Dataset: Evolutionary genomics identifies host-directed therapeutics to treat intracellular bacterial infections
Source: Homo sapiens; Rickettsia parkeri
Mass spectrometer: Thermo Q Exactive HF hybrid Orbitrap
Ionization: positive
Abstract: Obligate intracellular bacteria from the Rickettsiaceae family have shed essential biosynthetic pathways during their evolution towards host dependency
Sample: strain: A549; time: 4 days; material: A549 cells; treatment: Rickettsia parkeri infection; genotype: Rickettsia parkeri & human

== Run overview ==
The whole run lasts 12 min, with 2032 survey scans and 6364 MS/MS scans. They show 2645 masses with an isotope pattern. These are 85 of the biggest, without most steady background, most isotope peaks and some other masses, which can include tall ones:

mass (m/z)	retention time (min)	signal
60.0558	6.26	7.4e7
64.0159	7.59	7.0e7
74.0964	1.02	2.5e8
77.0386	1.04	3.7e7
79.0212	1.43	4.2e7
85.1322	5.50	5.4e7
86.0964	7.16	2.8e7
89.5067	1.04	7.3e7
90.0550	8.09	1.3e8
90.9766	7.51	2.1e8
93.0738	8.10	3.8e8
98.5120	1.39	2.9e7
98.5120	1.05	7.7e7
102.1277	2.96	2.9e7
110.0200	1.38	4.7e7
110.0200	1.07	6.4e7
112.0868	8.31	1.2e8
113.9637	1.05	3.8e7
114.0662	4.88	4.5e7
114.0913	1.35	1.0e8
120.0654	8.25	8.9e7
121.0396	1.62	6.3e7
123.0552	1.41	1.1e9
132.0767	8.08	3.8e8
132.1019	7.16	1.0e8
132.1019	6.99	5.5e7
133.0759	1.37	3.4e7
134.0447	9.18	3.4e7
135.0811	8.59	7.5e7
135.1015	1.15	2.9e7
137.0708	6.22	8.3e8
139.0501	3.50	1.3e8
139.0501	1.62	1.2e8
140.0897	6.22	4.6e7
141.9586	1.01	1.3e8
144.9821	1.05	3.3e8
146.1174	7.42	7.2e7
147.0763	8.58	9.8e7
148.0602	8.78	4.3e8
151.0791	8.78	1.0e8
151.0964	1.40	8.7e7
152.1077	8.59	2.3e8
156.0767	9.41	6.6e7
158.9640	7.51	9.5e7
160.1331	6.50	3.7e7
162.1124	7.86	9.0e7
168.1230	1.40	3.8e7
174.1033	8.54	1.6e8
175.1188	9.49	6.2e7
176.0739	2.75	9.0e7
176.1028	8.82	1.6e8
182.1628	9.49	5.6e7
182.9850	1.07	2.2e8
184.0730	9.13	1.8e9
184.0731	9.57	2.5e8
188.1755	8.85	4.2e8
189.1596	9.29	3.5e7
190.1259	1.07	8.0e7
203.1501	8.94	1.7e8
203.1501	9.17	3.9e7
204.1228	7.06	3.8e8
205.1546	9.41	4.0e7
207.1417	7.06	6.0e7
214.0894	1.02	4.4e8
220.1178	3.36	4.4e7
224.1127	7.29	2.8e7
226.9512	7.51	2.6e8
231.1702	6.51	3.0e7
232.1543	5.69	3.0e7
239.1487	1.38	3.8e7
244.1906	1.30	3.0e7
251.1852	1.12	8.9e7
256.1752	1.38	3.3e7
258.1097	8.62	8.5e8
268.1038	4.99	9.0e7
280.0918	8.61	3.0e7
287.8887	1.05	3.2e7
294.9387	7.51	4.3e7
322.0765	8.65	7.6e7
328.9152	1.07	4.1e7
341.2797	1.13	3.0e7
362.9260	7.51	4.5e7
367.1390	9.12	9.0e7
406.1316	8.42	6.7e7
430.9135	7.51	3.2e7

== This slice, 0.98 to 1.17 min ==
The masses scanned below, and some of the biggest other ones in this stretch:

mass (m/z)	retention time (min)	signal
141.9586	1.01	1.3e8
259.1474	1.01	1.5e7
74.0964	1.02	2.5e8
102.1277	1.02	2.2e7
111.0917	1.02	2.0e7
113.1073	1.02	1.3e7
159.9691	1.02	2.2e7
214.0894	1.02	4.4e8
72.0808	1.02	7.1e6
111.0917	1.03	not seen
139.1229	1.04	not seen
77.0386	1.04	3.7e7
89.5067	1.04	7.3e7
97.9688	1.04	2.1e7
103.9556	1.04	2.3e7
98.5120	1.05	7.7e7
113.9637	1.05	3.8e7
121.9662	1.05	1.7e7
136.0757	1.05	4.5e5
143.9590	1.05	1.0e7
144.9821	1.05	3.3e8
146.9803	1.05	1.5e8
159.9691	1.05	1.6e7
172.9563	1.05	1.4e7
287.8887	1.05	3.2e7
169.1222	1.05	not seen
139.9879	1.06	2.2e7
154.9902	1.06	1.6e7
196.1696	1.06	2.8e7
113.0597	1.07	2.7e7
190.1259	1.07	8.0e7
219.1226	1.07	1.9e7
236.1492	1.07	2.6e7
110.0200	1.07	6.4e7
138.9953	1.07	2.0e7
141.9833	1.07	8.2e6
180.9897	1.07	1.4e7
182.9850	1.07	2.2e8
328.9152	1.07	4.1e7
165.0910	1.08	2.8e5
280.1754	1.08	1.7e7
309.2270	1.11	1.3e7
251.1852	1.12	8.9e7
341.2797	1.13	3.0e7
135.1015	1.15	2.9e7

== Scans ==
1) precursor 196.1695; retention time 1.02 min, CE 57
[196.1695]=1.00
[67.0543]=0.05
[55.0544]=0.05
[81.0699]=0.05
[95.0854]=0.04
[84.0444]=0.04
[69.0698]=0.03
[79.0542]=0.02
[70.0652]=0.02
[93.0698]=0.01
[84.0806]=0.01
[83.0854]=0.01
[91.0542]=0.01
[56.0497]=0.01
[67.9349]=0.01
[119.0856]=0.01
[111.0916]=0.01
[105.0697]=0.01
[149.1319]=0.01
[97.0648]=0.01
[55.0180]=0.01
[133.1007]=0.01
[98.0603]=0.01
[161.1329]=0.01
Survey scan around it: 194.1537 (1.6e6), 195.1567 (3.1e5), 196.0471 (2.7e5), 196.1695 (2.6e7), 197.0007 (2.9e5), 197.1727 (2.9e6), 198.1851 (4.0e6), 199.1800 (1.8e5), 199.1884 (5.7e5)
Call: Ion C12H22NO+, likely [M+H]+ of C12H21NO; structure open. Estimated probability 0.74.
Candidates for C12H21NO [M+H]+, with the chance of each: 5-[(E)-oct-1-enyl]pyrrolidin-2-one, CCCCCCC=CC1CCC(=O)N1 (0.16); other (0.84)
Peaks: 55.0180 C3H3O+; 55.0544 C4H7+; 56.0497 C3H6N+; 67.0543 C5H7+; 69.0698 C5H9+; 70.0652 C4H8N+; 79.0542 C6H7+; 81.0699 C6H9+; 83.0854 C6H11+; 84.0444 C4H6NO+; 84.0806 C5H10N+; 91.0542 C7H7+; 93.0698 C7H9+; 95.0854 C7H11+; 97.0648 C6H9O+ (loss of C6H13N); 98.0603 C5H8NO+ (loss of C7H14); 105.0697 C8H9+; 119.0856 C9H11+; 133.1007 C10H13+; 149.1319 C11H17+ (loss of CH5NO); 161.1329 C12H17+ (loss of H2O + NH3); 196.1695 C12H22NO+ (precursor)

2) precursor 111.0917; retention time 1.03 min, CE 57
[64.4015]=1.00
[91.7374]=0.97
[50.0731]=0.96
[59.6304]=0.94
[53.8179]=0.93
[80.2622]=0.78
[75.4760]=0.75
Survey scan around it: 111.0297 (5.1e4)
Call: The ion is C6H11N2+. This scan alone may not settle the call. Much of the strong signal is not assigned to this ion.

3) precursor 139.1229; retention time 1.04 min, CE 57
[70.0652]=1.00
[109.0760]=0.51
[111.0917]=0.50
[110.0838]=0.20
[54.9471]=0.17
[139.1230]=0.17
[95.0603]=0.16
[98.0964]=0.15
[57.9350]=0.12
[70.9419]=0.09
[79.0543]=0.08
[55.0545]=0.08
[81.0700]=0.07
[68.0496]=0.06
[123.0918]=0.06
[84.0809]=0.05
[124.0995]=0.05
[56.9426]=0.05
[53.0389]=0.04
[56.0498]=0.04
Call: The ion is C8H15N2+. Estimated probability 1.00.
Peaks: 53.0389 C4H5+ (loss of C4H10N2); 55.0545 C4H7+ (loss of C4H8N2); 56.0498 C3H6N+ (loss of C5H9N); 68.0496 C4H6N+ (loss of C4H9N); 70.0652 C4H8N+ (loss of C4H7N); 79.0543 C6H7+ (loss of C2H8N2); 81.0700 C6H9+ (loss of C2H6N2); 84.0809 C5H10N+ (loss of C3H5N); 95.0603 C5H7N2+ (loss of C3H8); 98.0964 C6H12N+ (loss of C2H3N); 109.0760 C6H9N2+ (loss of C2H6); 111.0917 C6H11N2+ (loss of C2H4); 123.0918 C7H11N2+ (loss of CH4); 139.1230 C8H15N2+ (precursor)

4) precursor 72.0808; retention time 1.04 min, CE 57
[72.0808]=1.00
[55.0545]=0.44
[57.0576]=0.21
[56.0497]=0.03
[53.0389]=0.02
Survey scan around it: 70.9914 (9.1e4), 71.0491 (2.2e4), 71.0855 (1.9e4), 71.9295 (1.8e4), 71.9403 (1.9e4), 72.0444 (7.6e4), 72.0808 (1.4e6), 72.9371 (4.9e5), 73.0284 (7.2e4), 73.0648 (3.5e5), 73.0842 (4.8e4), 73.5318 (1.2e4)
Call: The ion is C4H10N+. Possibly formed in the source. Estimated probability 1.00.
Peaks: 55.0545 C4H7+ (loss of NH3); 56.0497 C3H6N+ (loss of CH4); 72.0808 C4H10N+ (precursor)

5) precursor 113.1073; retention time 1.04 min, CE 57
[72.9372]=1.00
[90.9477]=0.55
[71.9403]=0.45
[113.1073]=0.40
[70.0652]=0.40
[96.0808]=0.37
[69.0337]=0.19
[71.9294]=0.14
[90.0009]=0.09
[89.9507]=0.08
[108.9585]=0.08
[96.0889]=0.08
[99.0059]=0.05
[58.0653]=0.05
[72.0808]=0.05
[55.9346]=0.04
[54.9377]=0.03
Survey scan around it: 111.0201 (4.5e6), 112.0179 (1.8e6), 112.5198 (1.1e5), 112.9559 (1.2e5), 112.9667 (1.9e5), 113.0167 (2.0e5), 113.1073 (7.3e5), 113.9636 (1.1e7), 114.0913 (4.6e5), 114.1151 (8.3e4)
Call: Best ion formula, uncertain: C6H13N2+. Much of the strong signal is not assigned to this ion.

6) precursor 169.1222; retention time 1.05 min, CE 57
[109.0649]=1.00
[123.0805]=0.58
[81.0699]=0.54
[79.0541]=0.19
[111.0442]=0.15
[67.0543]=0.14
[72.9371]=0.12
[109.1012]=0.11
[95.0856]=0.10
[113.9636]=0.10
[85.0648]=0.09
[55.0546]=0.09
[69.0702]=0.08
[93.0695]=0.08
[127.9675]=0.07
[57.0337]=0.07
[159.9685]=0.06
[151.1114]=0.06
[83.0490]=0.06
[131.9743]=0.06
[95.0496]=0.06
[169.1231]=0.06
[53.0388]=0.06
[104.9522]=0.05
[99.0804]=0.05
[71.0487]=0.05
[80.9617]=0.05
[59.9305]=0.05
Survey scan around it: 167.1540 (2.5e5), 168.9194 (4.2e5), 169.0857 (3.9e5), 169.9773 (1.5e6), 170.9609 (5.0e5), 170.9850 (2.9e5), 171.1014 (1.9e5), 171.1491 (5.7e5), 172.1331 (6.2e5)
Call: The ion is C10H17O2+. Estimated probability 1.00.
Peaks: 53.0388 C4H5+; 55.0546 C4H7+; 57.0337 C3H5O+; 67.0543 C5H7+; 69.0702 C5H9+; 71.0487 C4H7O+ (loss of C6H10O); 79.0541 C6H7+ (loss of C4H10O2); 81.0699 C6H9+ (loss of C4H8O2); 83.0490 C5H7O+ (loss of C5H10O); 85.0648 C5H9O+ (loss of C5H8O); 93.0695 C7H9+ (loss of C3H8O2); 95.0496 C6H7O+ (loss of C4H10O); 95.0856 C7H11+ (loss of C3H6O2); 99.0804 C6H11O+ (loss of C4H6O); 109.0649 C7H9O+ (loss of C3H8O); 109.1012 C8H13+ (loss of C2H4O2); 111.0442 C6H7O2+ (loss of C4H10); 123.0805 C8H11O+ (loss of C2H6O); 151.1114 C10H15O+ (loss of H2O); 169.1231 C10H17O2+ (precursor)

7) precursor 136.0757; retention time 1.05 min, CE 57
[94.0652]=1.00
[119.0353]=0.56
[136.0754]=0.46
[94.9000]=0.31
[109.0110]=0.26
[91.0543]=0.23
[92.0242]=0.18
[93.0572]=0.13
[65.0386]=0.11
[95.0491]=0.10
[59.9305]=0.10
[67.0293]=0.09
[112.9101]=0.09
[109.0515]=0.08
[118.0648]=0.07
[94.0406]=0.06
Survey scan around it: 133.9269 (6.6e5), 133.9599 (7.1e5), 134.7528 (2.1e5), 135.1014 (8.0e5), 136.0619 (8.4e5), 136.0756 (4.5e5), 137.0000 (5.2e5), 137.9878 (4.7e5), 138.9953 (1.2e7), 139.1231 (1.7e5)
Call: The ion is C8H10NO+. Estimated probability 0.98.
Peaks: 65.0386 C5H5+ (loss of C3H5NO); 91.0543 C7H7+ (loss of CH3NO); 93.0572 C6H7N+•; 94.0652 C6H8N+ (loss of C2H2O); 95.0491 C6H7O+ (loss of C2H3N); 118.0648 C8H8N+ (loss of H2O); 136.0754 C8H10NO+ (precursor)

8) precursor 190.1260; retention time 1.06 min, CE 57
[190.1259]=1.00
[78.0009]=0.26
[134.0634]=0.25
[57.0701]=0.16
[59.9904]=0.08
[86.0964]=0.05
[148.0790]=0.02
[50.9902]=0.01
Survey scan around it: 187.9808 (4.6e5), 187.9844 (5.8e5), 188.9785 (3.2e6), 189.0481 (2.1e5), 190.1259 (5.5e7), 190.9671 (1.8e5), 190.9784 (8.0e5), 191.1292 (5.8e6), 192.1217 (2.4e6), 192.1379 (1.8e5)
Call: Ion C9H20NOS+, likely [M+H]+ of C9H19NOS; structure open. Estimated probability 0.86.
Peaks: 57.0701 C4H9+; 59.9904 CH2NS+; 78.0009 CH4NOS+; 86.0964 C5H12N+; 134.0634 C5H12NOS+ (loss of C4H8); 148.0790 C6H14NOS+ (loss of C3H6); 190.1259 C9H20NOS+ (precursor)

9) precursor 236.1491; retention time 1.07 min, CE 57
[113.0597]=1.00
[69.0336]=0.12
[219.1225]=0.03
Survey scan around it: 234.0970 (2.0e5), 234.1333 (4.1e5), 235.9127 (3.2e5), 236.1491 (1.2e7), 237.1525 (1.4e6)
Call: The ion is C10H22NO5+. Estimated probability 1.00.
Peaks: 69.0336 C4H5O+; 113.0597 C6H9O2+

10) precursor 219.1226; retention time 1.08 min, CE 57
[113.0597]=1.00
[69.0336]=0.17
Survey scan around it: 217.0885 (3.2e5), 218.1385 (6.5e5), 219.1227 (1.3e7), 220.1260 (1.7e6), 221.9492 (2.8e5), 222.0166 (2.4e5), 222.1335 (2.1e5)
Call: Ion C10H19O5+, likely [M+H]+ of C10H18O5; structure open. Estimated probability 1.00.
Peaks: 69.0336 C4H5O+; 113.0597 C6H9O2+

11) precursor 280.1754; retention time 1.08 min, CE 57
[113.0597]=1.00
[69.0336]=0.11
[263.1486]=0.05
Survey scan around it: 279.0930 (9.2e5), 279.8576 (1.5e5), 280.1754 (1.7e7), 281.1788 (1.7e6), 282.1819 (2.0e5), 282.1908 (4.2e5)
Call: The ion is C12H26NO6+. Estimated probability 1.00.
Peaks: 69.0336 C4H5O+; 113.0597 C6H9O2+; 263.1486 C12H23O6+ (loss of NH3)

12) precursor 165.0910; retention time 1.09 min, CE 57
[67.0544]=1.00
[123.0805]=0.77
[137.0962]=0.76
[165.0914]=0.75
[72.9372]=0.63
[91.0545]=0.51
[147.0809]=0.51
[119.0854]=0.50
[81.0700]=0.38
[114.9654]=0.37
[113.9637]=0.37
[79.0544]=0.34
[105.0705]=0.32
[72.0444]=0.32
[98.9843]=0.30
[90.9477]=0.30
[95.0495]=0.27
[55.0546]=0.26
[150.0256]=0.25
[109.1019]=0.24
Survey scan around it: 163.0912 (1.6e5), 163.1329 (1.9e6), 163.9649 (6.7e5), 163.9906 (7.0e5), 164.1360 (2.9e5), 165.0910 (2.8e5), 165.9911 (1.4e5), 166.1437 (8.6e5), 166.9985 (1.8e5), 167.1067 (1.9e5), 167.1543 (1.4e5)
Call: The ion is C10H13O2+. Estimated probability 1.00.
Peaks: 55.0546 C4H7+; 67.0544 C5H7+ (loss of C5H6O2); 79.0544 C6H7+ (loss of C4H6O2); 81.0700 C6H9+ (loss of C4H4O2); 91.0545 C7H7+ (loss of C3H6O2); 95.0495 C6H7O+ (loss of C4H6O); 105.0705 C8H9+ (loss of C2H4O2); 109.1019 C8H13+ (loss of C2O2); 119.0854 C9H11+ (loss of CH2O2); 123.0805 C8H11O+ (loss of C2H2O); 137.0962 C9H13O+ (loss of CO); 147.0809 C10H11O+ (loss of H2O); 165.0914 C10H13O2+ (precursor)

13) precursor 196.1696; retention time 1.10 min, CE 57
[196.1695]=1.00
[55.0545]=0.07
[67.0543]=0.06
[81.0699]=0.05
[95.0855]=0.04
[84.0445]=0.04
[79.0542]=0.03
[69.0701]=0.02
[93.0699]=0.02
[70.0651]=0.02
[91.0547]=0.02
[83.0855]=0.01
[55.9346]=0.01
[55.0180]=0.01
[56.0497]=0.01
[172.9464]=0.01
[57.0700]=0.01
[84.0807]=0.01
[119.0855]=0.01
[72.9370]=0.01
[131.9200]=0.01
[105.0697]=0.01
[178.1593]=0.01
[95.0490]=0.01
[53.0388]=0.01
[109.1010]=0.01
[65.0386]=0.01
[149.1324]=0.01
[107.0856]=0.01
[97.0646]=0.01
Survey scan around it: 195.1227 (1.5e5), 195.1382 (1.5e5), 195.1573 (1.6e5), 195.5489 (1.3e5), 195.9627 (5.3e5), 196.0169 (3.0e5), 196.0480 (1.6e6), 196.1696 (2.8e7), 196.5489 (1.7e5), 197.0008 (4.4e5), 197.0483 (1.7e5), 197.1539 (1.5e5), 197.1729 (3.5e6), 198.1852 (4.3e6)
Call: Ion C12H22NO+, likely [M+H]+ of C12H21NO; structure open. Estimated probability 0.74.
Candidates for C12H21NO [M+H]+, with the chance of each: 5-[(E)-oct-1-enyl]pyrrolidin-2-one, CCCCCCC=CC1CCC(=O)N1 (0.16); other (0.84)
Peaks: 53.0388 C4H5+; 55.0180 C3H3O+; 55.0545 C4H7+; 56.0497 C3H6N+; 57.0700 C4H9+; 65.0386 C5H5+; 67.0543 C5H7+; 69.0701 C5H9+; 70.0651 C4H8N+; 79.0542 C6H7+; 81.0699 C6H9+; 83.0855 C6H11+; 84.0445 C4H6NO+; 84.0807 C5H10N+; 91.0547 C7H7+; 93.0699 C7H9+; 95.0490 C6H7O+; 95.0855 C7H11+; 97.0646 C6H9O+ (loss of C6H13N); 105.0697 C8H9+; 107.0856 C8H11+ (loss of C4H11NO); 109.1010 C8H13+ (loss of C4H9NO); 119.0855 C9H11+; 149.1324 C11H17+ (loss of CH5NO); 178.1593 C12H20N+ (loss of H2O); 196.1695 C12H22NO+ (precursor)

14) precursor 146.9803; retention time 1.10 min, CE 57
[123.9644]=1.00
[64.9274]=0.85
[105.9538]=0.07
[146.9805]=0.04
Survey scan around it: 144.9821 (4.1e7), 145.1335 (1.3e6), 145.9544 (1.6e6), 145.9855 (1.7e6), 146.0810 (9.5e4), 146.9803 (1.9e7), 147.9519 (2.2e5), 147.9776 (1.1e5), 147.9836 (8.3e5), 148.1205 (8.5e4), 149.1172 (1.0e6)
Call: Reads as inorganic or metal-containing ion. Estimated probability 0.80.

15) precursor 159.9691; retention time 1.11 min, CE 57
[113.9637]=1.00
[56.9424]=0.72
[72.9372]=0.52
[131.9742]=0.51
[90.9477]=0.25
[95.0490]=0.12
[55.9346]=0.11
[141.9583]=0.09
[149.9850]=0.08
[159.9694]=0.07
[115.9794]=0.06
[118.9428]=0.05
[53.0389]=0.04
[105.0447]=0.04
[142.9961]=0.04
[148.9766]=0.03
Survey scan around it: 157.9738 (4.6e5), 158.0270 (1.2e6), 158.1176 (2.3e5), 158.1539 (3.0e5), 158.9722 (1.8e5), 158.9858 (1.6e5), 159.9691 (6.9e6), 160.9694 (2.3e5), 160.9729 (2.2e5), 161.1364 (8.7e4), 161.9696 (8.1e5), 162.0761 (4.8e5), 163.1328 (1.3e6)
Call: Reads as inorganic or metal-containing ion. Estimated probability 0.80.

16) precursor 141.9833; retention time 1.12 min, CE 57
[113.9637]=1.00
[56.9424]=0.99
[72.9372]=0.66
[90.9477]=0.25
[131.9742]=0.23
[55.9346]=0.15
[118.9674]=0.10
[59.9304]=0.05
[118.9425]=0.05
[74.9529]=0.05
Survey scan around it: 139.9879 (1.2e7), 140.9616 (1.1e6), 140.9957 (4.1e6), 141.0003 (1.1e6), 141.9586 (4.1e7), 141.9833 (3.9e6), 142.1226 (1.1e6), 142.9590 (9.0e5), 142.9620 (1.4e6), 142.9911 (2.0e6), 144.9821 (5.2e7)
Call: Reads as inorganic or metal-containing ion. Estimated probability 0.80. The spectrum may be mixed.

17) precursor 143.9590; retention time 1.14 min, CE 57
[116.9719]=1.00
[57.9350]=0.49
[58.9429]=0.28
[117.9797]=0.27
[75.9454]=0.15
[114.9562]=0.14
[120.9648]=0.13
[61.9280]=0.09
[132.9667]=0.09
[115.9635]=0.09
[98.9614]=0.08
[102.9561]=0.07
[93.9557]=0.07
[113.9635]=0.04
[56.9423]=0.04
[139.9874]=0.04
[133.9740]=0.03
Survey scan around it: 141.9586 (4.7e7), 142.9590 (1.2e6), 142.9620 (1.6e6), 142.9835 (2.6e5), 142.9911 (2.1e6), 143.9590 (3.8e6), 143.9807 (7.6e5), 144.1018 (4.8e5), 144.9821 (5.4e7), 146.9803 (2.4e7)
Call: Reads as inorganic or metal-containing ion. Estimated probability 0.80.

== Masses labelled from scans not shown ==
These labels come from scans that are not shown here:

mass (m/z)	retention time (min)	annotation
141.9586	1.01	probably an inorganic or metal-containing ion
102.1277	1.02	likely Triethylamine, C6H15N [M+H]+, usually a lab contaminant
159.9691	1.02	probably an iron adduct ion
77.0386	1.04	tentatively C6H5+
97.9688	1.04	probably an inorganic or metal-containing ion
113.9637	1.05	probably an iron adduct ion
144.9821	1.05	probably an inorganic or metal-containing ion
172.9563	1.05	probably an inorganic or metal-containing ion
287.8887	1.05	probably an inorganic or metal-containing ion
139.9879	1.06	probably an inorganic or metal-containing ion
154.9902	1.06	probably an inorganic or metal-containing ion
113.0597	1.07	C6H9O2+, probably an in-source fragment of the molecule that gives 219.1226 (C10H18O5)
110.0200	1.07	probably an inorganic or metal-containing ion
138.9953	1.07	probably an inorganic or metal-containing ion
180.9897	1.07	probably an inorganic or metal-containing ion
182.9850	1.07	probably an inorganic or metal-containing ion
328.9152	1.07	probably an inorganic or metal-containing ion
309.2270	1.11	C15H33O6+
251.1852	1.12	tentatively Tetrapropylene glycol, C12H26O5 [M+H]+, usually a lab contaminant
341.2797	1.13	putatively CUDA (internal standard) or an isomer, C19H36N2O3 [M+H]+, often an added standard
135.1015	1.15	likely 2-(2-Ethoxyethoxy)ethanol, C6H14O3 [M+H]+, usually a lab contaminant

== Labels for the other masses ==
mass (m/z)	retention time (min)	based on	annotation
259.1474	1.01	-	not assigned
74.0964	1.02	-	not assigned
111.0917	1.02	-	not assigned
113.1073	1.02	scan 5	tentatively C6H13N2+ (the spectrum may be mixed)
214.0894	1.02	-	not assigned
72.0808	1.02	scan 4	C4H10N+
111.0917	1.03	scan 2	probably C6H11N2+ (the spectrum may be mixed) (not in the survey scan, so doubtful)
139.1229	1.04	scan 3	C8H15N2+ (not in the survey scan, so doubtful)
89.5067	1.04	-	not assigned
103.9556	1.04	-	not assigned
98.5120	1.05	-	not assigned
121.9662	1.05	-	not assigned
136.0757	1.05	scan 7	C8H10NO+
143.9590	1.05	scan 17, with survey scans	probably an isotope peak of 141.9586
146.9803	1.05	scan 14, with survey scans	probably an isotope peak of 144.9821
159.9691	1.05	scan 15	probably an inorganic or metal-containing ion
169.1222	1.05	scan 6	C10H17O2+ (not in the survey scan, so doubtful)
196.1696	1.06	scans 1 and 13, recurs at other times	probably C12H21NO [M+H]+ (perhaps background, or a peak's tail)
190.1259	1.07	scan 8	probably C9H19NOS [M+H]+
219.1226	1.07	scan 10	probably C10H18O5 [M+H]+
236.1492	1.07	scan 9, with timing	probably [M+NH4]+ of the molecule that gives 219.1226 (C10H18O5)
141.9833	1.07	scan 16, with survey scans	probably an isotope peak of 139.9879
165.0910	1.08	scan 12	C10H13O2+
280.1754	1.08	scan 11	C12H26NO6+

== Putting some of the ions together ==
- At 1.07 min, 3 masses probably come from one molecule, C10H18O5: 219.1226 [M+H]+, 236.1492 [M+NH4]+ and 113.0597 fragment.